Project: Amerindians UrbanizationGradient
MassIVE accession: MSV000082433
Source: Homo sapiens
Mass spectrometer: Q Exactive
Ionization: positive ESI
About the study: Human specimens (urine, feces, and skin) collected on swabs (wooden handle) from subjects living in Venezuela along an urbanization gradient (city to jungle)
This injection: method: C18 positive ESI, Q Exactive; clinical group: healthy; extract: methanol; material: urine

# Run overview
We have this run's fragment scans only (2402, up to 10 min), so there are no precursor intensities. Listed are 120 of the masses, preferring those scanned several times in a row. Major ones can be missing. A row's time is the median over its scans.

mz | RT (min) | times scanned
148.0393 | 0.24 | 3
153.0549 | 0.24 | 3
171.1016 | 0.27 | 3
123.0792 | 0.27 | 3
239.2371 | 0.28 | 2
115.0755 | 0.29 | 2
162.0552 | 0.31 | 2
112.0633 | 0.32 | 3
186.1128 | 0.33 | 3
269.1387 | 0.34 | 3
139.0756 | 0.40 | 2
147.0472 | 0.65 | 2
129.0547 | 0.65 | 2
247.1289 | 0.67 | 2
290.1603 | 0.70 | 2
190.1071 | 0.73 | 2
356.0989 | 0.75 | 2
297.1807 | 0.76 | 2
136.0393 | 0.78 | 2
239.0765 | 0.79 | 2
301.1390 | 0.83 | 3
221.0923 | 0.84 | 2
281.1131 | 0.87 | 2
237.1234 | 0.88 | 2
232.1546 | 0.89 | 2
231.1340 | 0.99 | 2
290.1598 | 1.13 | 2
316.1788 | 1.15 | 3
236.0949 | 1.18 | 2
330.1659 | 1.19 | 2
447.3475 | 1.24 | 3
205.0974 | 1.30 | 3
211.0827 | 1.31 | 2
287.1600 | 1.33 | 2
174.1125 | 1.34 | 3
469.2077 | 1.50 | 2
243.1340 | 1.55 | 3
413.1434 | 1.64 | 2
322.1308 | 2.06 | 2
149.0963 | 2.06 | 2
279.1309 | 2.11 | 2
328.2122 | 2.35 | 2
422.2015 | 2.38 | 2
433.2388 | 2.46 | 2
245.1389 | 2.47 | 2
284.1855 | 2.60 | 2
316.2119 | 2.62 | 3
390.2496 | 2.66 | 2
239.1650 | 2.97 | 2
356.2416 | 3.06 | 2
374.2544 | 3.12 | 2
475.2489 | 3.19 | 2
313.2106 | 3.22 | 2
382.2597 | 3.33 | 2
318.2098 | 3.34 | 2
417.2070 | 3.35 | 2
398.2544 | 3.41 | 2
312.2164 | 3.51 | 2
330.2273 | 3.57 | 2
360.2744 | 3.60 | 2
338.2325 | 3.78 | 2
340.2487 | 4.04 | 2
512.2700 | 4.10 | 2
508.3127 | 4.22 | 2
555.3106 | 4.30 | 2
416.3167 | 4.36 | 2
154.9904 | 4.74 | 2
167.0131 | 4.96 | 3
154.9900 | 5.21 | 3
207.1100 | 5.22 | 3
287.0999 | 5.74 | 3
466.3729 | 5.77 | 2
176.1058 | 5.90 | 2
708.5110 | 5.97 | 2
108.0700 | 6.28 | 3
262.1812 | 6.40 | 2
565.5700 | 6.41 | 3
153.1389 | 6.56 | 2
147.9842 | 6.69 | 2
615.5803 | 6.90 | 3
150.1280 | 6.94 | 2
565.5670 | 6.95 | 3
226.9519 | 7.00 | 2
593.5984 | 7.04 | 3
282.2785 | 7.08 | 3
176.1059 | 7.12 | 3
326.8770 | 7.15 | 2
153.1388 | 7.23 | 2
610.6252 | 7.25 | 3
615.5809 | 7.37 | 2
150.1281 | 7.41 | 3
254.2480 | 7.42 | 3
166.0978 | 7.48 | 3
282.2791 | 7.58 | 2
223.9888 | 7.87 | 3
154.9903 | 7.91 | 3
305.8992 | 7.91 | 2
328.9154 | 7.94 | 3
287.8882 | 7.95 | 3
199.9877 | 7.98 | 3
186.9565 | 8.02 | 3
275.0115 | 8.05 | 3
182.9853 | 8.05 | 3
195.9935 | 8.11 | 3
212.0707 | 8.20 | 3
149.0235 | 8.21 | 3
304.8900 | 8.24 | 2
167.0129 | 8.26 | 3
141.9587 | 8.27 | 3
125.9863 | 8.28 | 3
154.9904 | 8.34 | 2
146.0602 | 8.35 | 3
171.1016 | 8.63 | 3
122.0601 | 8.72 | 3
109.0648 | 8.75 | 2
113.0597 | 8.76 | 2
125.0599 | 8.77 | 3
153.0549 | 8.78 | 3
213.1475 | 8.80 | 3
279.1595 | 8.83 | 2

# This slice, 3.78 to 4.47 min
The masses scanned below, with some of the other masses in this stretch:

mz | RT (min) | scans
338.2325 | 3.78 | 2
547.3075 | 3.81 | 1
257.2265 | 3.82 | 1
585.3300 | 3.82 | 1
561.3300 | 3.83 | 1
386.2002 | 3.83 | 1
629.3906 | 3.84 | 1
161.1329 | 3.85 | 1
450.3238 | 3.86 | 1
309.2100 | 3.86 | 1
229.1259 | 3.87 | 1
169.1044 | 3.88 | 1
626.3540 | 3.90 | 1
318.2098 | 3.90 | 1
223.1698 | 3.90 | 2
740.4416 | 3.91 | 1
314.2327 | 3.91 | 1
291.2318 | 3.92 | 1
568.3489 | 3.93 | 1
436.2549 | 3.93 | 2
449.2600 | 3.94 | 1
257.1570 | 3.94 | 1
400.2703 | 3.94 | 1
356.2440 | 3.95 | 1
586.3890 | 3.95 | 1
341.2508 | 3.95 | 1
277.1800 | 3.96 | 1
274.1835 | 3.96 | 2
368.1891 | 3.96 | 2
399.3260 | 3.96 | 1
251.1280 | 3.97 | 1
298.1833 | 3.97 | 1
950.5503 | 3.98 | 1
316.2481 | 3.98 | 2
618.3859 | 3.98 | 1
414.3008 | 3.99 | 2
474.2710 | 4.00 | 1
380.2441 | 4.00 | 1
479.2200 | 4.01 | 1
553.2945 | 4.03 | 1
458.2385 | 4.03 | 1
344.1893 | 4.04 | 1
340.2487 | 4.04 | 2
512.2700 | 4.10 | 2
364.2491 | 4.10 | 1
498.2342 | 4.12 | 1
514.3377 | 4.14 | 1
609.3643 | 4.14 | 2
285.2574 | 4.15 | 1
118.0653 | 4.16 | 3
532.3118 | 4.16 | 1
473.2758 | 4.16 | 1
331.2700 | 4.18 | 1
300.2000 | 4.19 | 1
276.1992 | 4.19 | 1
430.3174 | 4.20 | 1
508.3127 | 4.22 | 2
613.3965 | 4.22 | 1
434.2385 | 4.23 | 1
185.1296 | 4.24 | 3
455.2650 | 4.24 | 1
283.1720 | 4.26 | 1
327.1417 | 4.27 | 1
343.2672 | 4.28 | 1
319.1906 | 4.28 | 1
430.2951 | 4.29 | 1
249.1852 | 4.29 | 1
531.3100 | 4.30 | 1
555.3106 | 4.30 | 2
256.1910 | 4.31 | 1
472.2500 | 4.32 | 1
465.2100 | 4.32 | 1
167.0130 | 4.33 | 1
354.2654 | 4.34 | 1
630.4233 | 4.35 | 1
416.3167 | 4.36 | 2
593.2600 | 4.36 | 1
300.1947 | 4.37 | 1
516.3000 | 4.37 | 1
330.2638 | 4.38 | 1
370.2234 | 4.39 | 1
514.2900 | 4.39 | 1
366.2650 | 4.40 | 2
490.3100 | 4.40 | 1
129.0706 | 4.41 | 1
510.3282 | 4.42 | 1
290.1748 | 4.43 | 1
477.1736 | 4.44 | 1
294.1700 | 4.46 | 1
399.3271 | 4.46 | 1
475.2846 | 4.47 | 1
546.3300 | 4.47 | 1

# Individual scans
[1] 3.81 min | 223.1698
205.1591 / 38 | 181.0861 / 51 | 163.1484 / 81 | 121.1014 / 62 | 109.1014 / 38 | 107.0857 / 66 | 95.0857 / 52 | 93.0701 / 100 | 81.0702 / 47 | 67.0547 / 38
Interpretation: The ion is C14H23O2+.
Annotated peaks: 67.0547 C5H7+ | 81.0702 C6H9+ | 93.0701 C7H9+ | 95.0857 C7H11+ | 107.0857 C8H11+ | 109.1014 C8H13+ | 121.1014 C9H13+ | 163.1484 C12H19+ (loss of C2H4O2) | 205.1591 C14H21O+ (loss of H2O)

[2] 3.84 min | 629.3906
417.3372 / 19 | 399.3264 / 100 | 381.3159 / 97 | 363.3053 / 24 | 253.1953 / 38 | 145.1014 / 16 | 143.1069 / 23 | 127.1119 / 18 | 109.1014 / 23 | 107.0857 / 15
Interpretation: C33H57O11+; most likely C33H56O11 as [M+H]+. No structure assigned.
Annotated peaks: 107.0857 C8H11+ | 109.1014 C8H13+ | 127.1119 C8H15O+ | 143.1069 C8H15O2+ | 145.1014 C11H13+ | 253.1953 C19H25+ | 399.3264 C27H43O2+ | 417.3372 C27H45O3+

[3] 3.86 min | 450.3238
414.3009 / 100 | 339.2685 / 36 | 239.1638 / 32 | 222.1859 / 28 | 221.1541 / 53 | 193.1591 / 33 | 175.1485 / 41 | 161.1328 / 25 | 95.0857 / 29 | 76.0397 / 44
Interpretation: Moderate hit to Glycoursodeoxycholic acid, CC(CCC(=O)NCC(=O)O)C1CCC2C3C(O)CC4CC(O)CCC4(C)C3CCC12C; C26H43NO5 as [M+H]+. The formula is firmer than the structure. Could also be glycodeoxycholic acid (CC(CCC(=O)NCC(=O)O)C1CCC2C3CCC4CC(O)CCC4(C)C3CC(O)C12C).
Annotated peaks: 76.0397 C2H6NO2+ | 95.0857 C7H11+ | 161.1328 C12H17+ | 175.1485 C13H19+ | 339.2685 C24H35O+ | 414.3009 C26H40NO3+ (loss of 2 H2O)

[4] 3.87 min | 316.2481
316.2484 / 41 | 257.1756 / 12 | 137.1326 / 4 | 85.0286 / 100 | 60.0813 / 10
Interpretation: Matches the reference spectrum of CAR 10:0: C17H33NO4, ion [M+H]+.
Annotated peaks: 60.0813 C3H10N+ | 85.0286 C4H5O2+ | 257.1756 C14H25O4+ (loss of C3H9N) | 316.2484 C17H34NO4+ precursor

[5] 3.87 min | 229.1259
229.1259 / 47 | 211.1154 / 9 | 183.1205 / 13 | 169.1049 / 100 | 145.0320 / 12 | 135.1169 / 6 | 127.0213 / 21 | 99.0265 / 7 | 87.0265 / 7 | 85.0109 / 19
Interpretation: The ion is C12H21O2S+.
Annotated peaks: 85.0109 C4H5S+ | 87.0265 C4H7S+ | 99.0265 C5H7S+ | 127.0213 C6H7OS+ | 135.1169 C10H15+ (loss of C2H6O2S) | 145.0320 C6H9O2S+ (loss of C6H12) | 169.1049 C10H17S+ (loss of C2H4O2) | 183.1205 C11H19S+ (loss of CH2O2) | 211.1154 C12H19OS+ (loss of H2O) | 229.1259 C12H21O2S+ precursor

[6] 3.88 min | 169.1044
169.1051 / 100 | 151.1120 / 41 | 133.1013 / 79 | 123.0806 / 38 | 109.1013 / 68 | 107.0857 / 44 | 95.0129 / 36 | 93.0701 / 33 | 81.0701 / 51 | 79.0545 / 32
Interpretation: Tentative composition C10H17S+.
Annotated peaks: 79.0545 C6H7+ (loss of C4H10S) | 81.0701 C6H9+ (loss of C4H8S) | 93.0701 C7H9+ (loss of C3H8S) | 107.0857 C8H11+ (loss of C2H6S) | 109.1013 C8H13+ (loss of C2H4S) | 133.1013 C10H13+ | 169.1051 C10H17S+ precursor
Structure candidates for C10H16S [M+H]+, most likely first: 0.07 2,6,6-trimethylbicyclo[3.1.1]hept-2-ene-1-thiol, CC1=CCC2CC1(S)C2(C)C | 0.06 2-methyl-2-(4-methylcyclohex-3-en-1-yl)thiirane, CC1=CCC(C2(C)CS2)CC1 | 0.05 4,7,7-trimethyl-6-thiabicyclo[3.2.1]oct-3-ene, CC1=CCC2CC1SC2(C)C | 0.04 Thiocamphor, CC12CCC(CC1=S)C2(C)C | 0.78 not listed

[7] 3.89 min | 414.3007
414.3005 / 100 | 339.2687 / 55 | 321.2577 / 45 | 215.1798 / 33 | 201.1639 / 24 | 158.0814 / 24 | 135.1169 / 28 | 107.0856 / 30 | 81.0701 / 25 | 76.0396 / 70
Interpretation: The ion is C26H40NO3+. Possibly formed in the source.
Annotated peaks: 76.0396 C2H6NO2+ | 81.0701 C6H9+ | 107.0856 C8H11+ | 135.1169 C10H15+ | 158.0814 C7H12NO3+ | 201.1639 C15H21+ | 215.1798 C16H23+ | 321.2577 C24H33+ (loss of C2H7NO3) | 339.2687 C24H35O+ (loss of C2H5NO2) | 414.3005 C26H40NO3+ precursor

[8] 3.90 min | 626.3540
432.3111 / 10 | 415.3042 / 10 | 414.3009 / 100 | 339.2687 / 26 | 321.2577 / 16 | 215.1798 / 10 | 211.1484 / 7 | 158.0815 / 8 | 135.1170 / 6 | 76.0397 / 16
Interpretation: C32H52NO11+; most likely C32H51NO11 as [M+H]+. No structure assigned.
Annotated peaks: 76.0397 C2H6NO2+ | 135.1170 C10H15+ | 158.0815 C7H12NO3+ | 211.1484 C16H19+ | 215.1798 C16H23+ | 321.2577 C24H33+ | 339.2687 C24H35O+ | 414.3009 C26H40NO3+ | 432.3111 C26H42NO4+
Structure candidates for C32H51NO11 [M+H]+, most likely first: 0.17 Glycochenodeoxycholic acid 3-glucuronide, CC(CCC(=O)NCC(=O)O)C1CCC2C3C(O)CC4CC(OC5OC(C(=O)O)C(O)C(O)C5O)CCC4(C)C3CCC12C | 0.12 CC(CCC(=O)NCC(=O)O)C1CCC2C3CCC4CC(OC5OC(C(=O)O)C(O)C(O)C5O)CCC4(C)C3CC(O)C12C (in silico) | 0.71 not listed

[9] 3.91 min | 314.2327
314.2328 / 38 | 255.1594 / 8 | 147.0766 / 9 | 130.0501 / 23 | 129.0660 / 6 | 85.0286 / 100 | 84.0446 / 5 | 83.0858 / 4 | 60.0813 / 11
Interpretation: Fragments are those of a acylcarnitine. Mass fits CAR 10:1, C17H31NO4, as [M+H]+.
Annotated peaks: 60.0813 C3H10N+ | 83.0858 C6H11+ | 84.0446 C4H6NO+ | 85.0286 C4H5O2+ | 130.0501 C5H8NO3+ | 255.1594 C14H23O4+ (loss of C3H9N) | 314.2328 C17H32NO4+ precursor

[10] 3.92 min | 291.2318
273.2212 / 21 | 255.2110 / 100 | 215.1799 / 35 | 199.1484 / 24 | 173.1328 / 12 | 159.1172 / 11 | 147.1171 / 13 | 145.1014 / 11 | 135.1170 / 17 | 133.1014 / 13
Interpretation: The ion is C19H31O2+. Likely class: Steroids and steroid derivatives.
Annotated peaks: 133.1014 C10H13+ | 135.1170 C10H15+ | 145.1014 C11H13+ | 147.1171 C11H15+ | 159.1172 C12H15+ | 173.1328 C13H17+ | 215.1799 C16H23+ (loss of C3H8O2) | 255.2110 C19H27+ (loss of 2 H2O) | 273.2212 C19H29O+ (loss of H2O)

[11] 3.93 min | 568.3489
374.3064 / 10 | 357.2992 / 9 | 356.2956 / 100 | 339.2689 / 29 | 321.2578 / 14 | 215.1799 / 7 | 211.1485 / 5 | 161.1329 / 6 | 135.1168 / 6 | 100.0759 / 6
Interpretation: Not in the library, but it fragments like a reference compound (CC(CCC(=O)O)C1CCC2C3CCC4CC(OC5OC(C(=O)O)C(O)C(O)C5O)CCC4(C)C3CC(O)C12C) offset by -0.9840 = +HN -O. Formula C30H49NO9, [M+H]+. The formula is firmer than the structure.
Annotated peaks: 135.1168 C10H15+ | 161.1329 C12H17+ | 211.1485 C16H19+ | 215.1799 C16H23+ | 339.2689 C24H35O+ | 356.2956 C24H38NO+

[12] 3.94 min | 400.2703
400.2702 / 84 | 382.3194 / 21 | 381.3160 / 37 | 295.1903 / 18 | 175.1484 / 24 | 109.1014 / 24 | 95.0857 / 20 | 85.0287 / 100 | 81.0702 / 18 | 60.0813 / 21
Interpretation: acylcarnitine; CAR 14:2;O2; C21H37NO6; [M+H]+.
Annotated peaks: 60.0813 C3H10N+ | 81.0702 C6H9+ | 85.0287 C4H5O2+ | 95.0857 C7H11+ | 109.1014 C8H13+ | 175.1484 C13H19+ | 295.1903 C17H27O4+ | 400.2702 C21H38NO6+ precursor

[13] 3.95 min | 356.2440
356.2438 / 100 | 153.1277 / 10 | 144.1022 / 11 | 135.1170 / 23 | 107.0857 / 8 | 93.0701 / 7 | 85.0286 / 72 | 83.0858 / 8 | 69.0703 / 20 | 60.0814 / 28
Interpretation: acylcarnitine; CAR 12:2;O; C19H33NO5; [M+H]+.
Annotated peaks: 60.0814 C3H10N+ | 69.0703 C5H9+ | 83.0858 C6H11+ | 85.0286 C4H5O2+ | 93.0701 C7H9+ | 107.0857 C8H11+ | 135.1170 C10H15+ | 144.1022 C7H14NO2+ | 153.1277 C10H17O+ | 356.2438 C19H34NO5+ precursor

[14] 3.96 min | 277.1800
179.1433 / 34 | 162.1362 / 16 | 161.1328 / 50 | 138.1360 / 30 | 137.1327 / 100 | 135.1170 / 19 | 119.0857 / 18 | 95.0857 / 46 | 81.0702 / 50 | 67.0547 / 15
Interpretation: The ion is C17H25O3+.
Annotated peaks: 67.0547 C5H7+ | 81.0702 C6H9+ | 95.0857 C7H11+ | 119.0857 C9H11+ | 135.1170 C10H15+ | 137.1327 C10H17+ | 161.1328 C12H17+ | 179.1433 C12H19O+ (loss of C5H6O2)
Structure candidates for C17H24O3 [M+H]+, most likely first: 0.28 Menthyl salicylate, CC1CCC(C(C)C)C(OC(=O)c2ccccc2O)C1 | 0.72 not listed

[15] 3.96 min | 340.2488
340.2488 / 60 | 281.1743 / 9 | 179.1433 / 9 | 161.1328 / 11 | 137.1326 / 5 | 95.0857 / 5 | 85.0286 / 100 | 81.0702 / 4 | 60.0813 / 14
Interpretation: Fragments are those of a acylcarnitine. Mass fits CAR 12:2, C19H33NO4, as [M+H]+. The chain is known only by its carbons and double bonds.
Annotated peaks: 60.0813 C3H10N+ | 81.0702 C6H9+ | 85.0286 C4H5O2+ | 95.0857 C7H11+ | 137.1326 C10H17+ | 161.1328 C12H17+ | 179.1433 C12H19O+ | 281.1743 C16H25O4+ (loss of C3H9N) | 340.2488 C19H34NO4+ precursor

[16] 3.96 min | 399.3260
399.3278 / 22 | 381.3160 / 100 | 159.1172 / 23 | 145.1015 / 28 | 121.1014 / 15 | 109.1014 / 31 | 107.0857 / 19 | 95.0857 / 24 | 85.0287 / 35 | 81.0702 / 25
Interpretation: The ion is C27H43O2+.
Annotated peaks: 81.0702 C6H9+ | 85.0287 C4H5O2+ | 95.0857 C7H11+ | 107.0857 C8H11+ | 109.1014 C8H13+ | 121.1014 C9H13+ | 145.1015 C11H13+ | 159.1172 C12H15+ | 381.3160 C27H41O+ (loss of H2O) | 399.3278 C27H43O2+ precursor

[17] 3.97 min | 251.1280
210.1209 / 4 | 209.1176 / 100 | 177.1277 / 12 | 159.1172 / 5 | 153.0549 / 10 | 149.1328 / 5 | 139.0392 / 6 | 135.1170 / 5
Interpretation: The ion is C14H19O4+.
Annotated peaks: 135.1170 C10H15+ | 139.0392 C7H7O3+ | 149.1328 C11H17+ | 153.0549 C8H9O3+ (loss of C6H10O) | 159.1172 C12H15+ (loss of C2H4O4) | 177.1277 C12H17O+ (loss of C2H2O3) | 209.1176 C12H17O3+ (loss of C2H2O)
Structure candidates, most likely first: 0.12 CCCCCc1oc(CCC(=O)O)c(C(=O)O)c1C as [M+H-H2O]+ | 0.10 (7-methoxy-2,2-dimethyl-3,4-dihydrochromen-6-yl) acetate, COc1cc2c(cc1OC(C)=O)CCC(C)(C)O2 as [M+H]+ | 0.78 not listed

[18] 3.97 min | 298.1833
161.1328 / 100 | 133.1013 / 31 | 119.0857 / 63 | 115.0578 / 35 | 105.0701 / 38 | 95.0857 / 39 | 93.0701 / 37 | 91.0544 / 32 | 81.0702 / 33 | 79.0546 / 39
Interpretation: Tentative composition C16H28NO2S+. Another ion of the same compound would help confirm this.
Annotated peaks: 79.0546 C6H7+ | 81.0702 C6H9+ | 91.0544 C7H7+ | 93.0701 C7H9+ | 95.0857 C7H11+ | 105.0701 C8H9+ | 115.0578 C6H11S+ | 119.0857 C9H11+ | 133.1013 C10H13+ | 161.1328 C12H17+

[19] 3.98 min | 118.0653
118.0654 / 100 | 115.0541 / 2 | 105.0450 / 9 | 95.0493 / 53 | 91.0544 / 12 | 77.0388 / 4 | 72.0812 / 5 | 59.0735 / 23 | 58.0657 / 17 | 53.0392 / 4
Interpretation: The ion is C8H8N+.

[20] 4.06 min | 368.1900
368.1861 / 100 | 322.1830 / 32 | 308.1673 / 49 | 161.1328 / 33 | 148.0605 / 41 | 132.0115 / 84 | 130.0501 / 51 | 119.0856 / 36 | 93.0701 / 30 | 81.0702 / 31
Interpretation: Tentative formulas, best first: C19H30NO4S+, score 0.79. If right, neutral C19H29NO4S, [M+H]+. If C19H30NO4S+: assigned ions: 322.1830 C18H28NO2S+, 308.1673 C17H26NO2S+, 161.1328 C12H17+, 148.0605 C5H10NO4+, 132.0115 C4H6NO2S+, 130.0501 C5H8NO3+, 119.0856 C9H11+, 93.0701 C7H9+, 81.0702 C6H9+.

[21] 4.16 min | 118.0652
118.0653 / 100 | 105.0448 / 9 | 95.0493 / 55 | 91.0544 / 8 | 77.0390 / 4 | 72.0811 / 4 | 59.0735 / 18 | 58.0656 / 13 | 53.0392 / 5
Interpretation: The ion is C8H8N+.

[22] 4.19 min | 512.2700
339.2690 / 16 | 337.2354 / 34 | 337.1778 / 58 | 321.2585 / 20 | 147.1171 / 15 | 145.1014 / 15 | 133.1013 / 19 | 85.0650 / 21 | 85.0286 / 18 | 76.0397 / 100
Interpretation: Tentative composition C26H42NO7S+. Likely class: Steroids and steroid derivatives.
Annotated peaks: 76.0397 C2H6NO2+ | 85.0286 C4H5O2+ | 85.0650 C5H9O+ | 133.1013 C10H13+ | 145.1014 C11H13+ | 147.1171 C11H15+ | 321.2585 C24H33+ | 339.2690 C24H35O+
Structure candidates, most likely first: 0.27 CC(CCC(=O)NCC(=O)O)C1CCC2C3CC=C4CC(OS(=O)(=O)O)CCC4(C)C3CCC12C as [M+H]+ | 0.05 CC(CCC(=O)NCC(=O)O)C1CCC2C3C(O)CC4CC(OS(=O)(=O)O)CCC4(C)C3CCC12C as [M+H-H2O]+ | 0.68 not listed

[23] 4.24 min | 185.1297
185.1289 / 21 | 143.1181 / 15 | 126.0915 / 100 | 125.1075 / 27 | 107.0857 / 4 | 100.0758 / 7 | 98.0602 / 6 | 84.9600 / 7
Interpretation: [M+H]+ of C9H16N2O2; a weak lead is N-[3-(2-oxopyrrolidin-1-yl)propyl]acetamide, CC(=O)NCCCN1CCCC1=O or something close to it.
Annotated peaks: 98.0602 C5H8NO+ (loss of C4H9NO) | 100.0758 C5H10NO+ (loss of C4H7NO) | 107.0857 C8H11+ (loss of CH6N2O2) | 125.1075 C7H13N2+ (loss of C2H4O2) | 126.0915 C7H12NO+ (loss of C2H5NO) | 143.1181 C7H15N2O+ (loss of C2H2O) | 185.1289 C9H17N2O2+ precursor
Structure candidates for C9H16N2O2 [M+H]+, most likely first: 0.46 N-[3-(2-oxopyrrolidin-1-yl)propyl]acetamide, CC(=O)NCCCN1CCCC1=O | 0.54 not listed

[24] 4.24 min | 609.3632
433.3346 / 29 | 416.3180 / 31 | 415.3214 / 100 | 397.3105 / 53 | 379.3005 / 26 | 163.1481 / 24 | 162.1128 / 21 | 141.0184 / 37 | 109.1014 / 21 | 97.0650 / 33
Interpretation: C33H53O10+; most likely C33H52O10 as [M+H]+. No structure assigned. Likely class: Steroids and steroid derivatives.
Annotated peaks: 97.0650 C6H9O+ | 109.1014 C8H13+ | 141.0184 C6H5O4+ | 163.1481 C12H19+ | 379.3005 C27H39O+ | 397.3105 C27H41O2+ | 415.3214 C27H43O3+

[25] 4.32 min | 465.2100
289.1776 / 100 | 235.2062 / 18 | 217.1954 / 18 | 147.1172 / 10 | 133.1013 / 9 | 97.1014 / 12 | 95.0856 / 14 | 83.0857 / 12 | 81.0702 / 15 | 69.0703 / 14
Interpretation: C22H34NaO9+; most likely C22H34O9 as [M+Na]+. No structure assigned. Another ion of the same compound would help confirm this.
Annotated peaks: 69.0703 C5H9+ | 81.0702 C6H9+ | 83.0857 C6H11+ | 95.0856 C7H11+ | 97.1014 C7H13+ | 133.1013 C10H13+ | 147.1172 C11H15+ | 217.1954 C16H25+ | 235.2062 C16H27O+ | 289.1776 C16H26NaO3+

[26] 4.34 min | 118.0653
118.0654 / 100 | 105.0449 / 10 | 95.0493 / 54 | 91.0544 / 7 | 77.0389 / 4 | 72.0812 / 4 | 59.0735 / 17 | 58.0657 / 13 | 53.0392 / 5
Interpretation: The ion is C8H8N+.

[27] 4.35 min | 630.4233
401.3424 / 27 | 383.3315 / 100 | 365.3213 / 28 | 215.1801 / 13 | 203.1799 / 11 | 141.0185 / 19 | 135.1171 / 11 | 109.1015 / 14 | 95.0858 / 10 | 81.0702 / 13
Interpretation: C33H60NO10+; most likely C33H56O10 as [M+NH4]+. No structure assigned.

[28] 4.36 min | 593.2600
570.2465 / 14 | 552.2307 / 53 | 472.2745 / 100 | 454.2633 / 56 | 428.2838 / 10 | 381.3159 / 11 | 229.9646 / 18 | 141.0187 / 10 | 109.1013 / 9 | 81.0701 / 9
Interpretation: Fragments with one fitting formula: 141.0187 C6H5O4+, 109.1013 C8H13+, 81.0701 C6H9+.

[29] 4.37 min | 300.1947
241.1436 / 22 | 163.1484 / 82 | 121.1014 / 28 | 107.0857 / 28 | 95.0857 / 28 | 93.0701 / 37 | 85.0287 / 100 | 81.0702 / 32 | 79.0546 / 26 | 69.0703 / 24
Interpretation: Tentative composition C19H26NO2+.
Annotated peaks: 69.0703 C5H9+ | 79.0546 C6H7+ | 81.0702 C6H9+ | 85.0287 C4H5O2+ | 93.0701 C7H9+ | 95.0857 C7H11+ | 107.0857 C8H11+ | 121.1014 C9H13+ | 163.1484 C12H19+

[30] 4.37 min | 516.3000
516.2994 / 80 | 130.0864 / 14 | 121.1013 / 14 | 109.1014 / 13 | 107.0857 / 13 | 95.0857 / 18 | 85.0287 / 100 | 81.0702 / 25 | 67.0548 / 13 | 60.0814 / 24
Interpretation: Tentative formulas, best first: C26H46NO7S+, score 0.74. If right, neutral C26H45NO7S, [M+H]+. If C26H46NO7S+: assigned product ions: 130.0864 C6H12NO2+, 121.1013 C9H13+, 109.1014 C8H13+, 107.0857 C8H11+, 95.0857 C7H11+, 85.0287 C4H5O2+, 81.0702 C6H9+, 67.0548 C5H7+, 60.0814 C3H10N+.

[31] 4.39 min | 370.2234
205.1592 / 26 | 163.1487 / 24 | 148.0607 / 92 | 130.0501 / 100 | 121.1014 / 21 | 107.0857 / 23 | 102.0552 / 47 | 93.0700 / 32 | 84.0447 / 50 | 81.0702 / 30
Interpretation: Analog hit: 3-hydroxytetradecanoyl glutamic acid | CCCCCCCCCCCC(O)CC(=O)NC(CCC(=O)O)C(=O)O | [M+H]+ | delta -4.0313 | -H4. Ion C19H32NO6+, neutral C19H31NO6. Treat the relationship as a lead only.
Annotated peaks: 81.0702 C6H9+ | 84.0447 C4H6NO+ | 93.0700 C7H9+ | 102.0552 C4H8NO2+ | 107.0857 C8H11+ | 121.1014 C9H13+ | 130.0501 C5H8NO3+ | 148.0607 C5H10NO4+ | 205.1592 C14H21O+

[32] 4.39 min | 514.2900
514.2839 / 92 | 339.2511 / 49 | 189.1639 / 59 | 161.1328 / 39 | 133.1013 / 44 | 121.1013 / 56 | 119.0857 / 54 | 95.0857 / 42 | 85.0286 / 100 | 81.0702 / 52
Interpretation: Fragments with one fitting formula: 161.1328 C12H17+, 133.1013 C10H13+, 121.1013 C9H13+, 119.0857 C9H11+, 95.0857 C7H11+, 85.0286 C4H5O2+, 81.0702 C6H9+.

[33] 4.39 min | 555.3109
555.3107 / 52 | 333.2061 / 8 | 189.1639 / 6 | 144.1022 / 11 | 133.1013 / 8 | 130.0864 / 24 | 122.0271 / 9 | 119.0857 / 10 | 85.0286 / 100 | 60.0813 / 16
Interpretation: Fragments with one fitting formula: 144.1022 C7H14NO2+, 133.1013 C10H13+, 130.0864 C6H12NO2+, 119.0857 C9H11+, 85.0286 C4H5O2+, 60.0813 C3H10N+. Commonly read as 85.0286 (the acylcarnitine marker), though other structures fit. Tentative formulas, best first: C28H47N2O7S+, score 0.23.

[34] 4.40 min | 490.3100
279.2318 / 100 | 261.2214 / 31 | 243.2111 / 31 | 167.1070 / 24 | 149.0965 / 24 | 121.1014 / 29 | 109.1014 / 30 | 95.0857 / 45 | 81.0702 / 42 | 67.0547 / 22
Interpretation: Fragments with one fitting formula: 149.0965 C10H13O+, 121.1014 C9H13+, 109.1014 C8H13+, 95.0857 C7H11+, 81.0702 C6H9+, 67.0547 C5H7+.

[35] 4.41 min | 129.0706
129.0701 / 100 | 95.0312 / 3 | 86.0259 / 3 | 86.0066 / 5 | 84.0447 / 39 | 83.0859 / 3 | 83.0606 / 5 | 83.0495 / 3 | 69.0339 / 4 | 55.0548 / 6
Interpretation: Tentative composition C10H9+.

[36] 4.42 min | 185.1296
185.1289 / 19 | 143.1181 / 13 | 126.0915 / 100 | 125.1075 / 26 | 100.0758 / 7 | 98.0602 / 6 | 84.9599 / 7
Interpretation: C9H17N2O2+; most likely C9H16N2O2 as [M+H]+. No structure assigned.
Annotated peaks: 98.0602 C5H8NO+ (loss of C4H9NO) | 100.0758 C5H10NO+ (loss of C4H7NO) | 125.1075 C7H13N2+ (loss of C2H4O2) | 126.0915 C7H12NO+ (loss of C2H5NO) | 143.1181 C7H15N2O+ (loss of C2H2O) | 185.1289 C9H17N2O2+ precursor
Structure candidates for C9H16N2O2 [M+H]+, most likely first: 0.43 N-[3-(2-oxopyrrolidin-1-yl)propyl]acetamide, CC(=O)NCCCN1CCCC1=O | 0.57 not listed

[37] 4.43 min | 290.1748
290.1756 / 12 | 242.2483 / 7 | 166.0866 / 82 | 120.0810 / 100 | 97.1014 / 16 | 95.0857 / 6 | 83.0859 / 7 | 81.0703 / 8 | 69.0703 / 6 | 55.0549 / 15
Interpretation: C17H23NO3, [M+H]+: FA 8:1 amide of phenylalanine or an isomer (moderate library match).
Annotated peaks: 55.0549 C4H7+ | 69.0703 C5H9+ | 81.0703 C6H9+ | 97.1014 C7H13+ | 120.0810 C8H10N+ | 166.0866 C9H12NO2+ | 290.1756 C17H24NO3+ precursor

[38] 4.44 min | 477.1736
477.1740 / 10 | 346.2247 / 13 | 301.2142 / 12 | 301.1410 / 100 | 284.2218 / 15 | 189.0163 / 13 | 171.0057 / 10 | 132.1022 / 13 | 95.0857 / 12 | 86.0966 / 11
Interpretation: Precursor loses C6H8O6 to 301.1410. Fragments with one fitting formula: 132.1022 C6H14NO2+, 95.0857 C7H11+, 86.0966 C5H12N+.

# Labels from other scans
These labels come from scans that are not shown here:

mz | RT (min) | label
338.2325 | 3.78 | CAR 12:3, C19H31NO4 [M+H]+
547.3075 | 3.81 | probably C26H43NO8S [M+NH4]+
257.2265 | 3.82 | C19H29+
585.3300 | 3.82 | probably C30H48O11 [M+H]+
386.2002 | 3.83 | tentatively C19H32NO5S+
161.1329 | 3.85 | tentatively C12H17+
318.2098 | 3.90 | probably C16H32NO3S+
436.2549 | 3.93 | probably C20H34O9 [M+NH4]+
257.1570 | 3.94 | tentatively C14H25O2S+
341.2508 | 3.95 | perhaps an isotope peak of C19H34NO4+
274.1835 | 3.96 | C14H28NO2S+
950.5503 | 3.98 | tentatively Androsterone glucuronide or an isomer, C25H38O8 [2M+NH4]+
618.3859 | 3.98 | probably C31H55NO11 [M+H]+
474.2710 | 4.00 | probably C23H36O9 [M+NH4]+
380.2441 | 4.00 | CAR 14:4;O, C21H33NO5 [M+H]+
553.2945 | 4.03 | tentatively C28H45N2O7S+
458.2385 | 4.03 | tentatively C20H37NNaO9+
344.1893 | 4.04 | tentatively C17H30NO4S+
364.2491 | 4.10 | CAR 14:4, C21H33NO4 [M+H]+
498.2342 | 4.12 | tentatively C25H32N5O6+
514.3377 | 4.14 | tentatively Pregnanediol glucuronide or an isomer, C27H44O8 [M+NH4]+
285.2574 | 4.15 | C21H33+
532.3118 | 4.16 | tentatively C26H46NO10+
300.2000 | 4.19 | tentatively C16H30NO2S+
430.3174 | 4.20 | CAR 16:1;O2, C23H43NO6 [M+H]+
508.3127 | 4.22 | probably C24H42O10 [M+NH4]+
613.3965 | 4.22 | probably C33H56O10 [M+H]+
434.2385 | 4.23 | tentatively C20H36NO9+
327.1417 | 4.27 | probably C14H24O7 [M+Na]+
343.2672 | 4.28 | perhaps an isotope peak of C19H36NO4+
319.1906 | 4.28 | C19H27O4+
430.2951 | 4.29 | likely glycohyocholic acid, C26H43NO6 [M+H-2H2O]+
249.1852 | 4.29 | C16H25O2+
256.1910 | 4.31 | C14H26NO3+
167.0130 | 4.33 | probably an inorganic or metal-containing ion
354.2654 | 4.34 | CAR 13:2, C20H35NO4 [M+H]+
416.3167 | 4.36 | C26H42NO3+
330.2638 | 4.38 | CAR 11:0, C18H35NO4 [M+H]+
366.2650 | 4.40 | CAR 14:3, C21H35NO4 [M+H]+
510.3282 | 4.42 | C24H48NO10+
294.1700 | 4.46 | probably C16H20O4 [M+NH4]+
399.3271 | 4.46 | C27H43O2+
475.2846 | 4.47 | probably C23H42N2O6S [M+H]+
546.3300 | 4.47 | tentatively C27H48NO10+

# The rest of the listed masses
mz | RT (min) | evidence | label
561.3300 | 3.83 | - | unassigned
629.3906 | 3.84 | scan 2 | probably C33H56O11 [M+H]+
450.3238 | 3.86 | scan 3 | tentatively Glycoursodeoxycholic acid or an isomer, C26H43NO5 [M+H]+
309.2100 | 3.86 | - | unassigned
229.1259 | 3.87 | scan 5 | C12H21O2S+
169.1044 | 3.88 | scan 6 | tentatively C10H17S+
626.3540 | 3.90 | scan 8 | probably C32H51NO11 [M+H]+
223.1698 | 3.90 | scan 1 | C14H23O2+
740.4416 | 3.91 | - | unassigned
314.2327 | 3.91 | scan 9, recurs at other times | CAR 10:1, C17H31NO4 [M+H]+ (perhaps background, or a peak's tail)
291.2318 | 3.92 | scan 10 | C19H31O2+
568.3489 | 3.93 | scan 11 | probably C30H49NO9 [M+H]+
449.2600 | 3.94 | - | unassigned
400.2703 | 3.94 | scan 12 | CAR 14:2;O2, C21H37NO6 [M+H]+
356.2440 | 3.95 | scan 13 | CAR 12:2;O, C19H33NO5 [M+H]+
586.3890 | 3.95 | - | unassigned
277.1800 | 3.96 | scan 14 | C17H25O3+
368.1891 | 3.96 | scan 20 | unassigned
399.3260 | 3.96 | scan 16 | C27H43O2+
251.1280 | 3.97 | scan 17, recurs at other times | C14H19O4+ (perhaps background, or a peak's tail)
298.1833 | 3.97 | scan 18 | tentatively C16H28NO2S+
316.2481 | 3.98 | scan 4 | putatively CAR 10:0, C17H33NO4 [M+H]+
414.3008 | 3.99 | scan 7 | C26H40NO3+
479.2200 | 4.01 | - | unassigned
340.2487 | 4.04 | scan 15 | CAR 12:2, C19H33NO4 [M+H]+
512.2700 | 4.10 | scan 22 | tentatively C26H42NO7S+
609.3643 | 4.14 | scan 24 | probably C33H52O10 [M+H]+
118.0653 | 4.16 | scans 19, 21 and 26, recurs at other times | probably C8H8N+ (perhaps background, or a peak's tail)
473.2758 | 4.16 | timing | probably [M+H-H2O]+ of the molecule that gives 508.3127 (C24H42O10)
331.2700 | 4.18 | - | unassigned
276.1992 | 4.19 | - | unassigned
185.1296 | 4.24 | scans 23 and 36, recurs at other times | tentatively N-[3-(2-oxopyrrolidin-1-yl)propyl]acetamide or an isomer, C9H16N2O2 [M+H]+ (perhaps background, or a peak's tail)
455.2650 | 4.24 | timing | probably [M+H-2H2O]+ of the molecule that gives 508.3127 (C24H42O10)
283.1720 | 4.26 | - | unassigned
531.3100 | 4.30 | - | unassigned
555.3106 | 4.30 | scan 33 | unassigned
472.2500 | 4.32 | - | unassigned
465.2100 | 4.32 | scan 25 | probably C22H34O9 [M+Na]+
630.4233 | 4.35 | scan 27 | probably C33H56O10 [M+NH4]+
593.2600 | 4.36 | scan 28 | unassigned
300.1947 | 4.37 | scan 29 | tentatively C19H26NO2+
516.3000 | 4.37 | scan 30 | unassigned
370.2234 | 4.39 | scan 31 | probably C19H31NO6 [M+H]+
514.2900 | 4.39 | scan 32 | unassigned
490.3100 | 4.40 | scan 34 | unassigned
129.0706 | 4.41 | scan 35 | tentatively C10H9+
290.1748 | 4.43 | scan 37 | tentatively FA 8:1 amide of phenylalanine or an isomer, C17H23NO3 [M+H]+
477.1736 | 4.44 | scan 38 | unassigned

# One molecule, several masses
- At 4.22 min, 3 masses probably come from one molecule, C24H42O10: 508.3127 [M+NH4]+, 473.2758 [M+H-H2O]+ and 455.2650 [M+H-2H2O]+.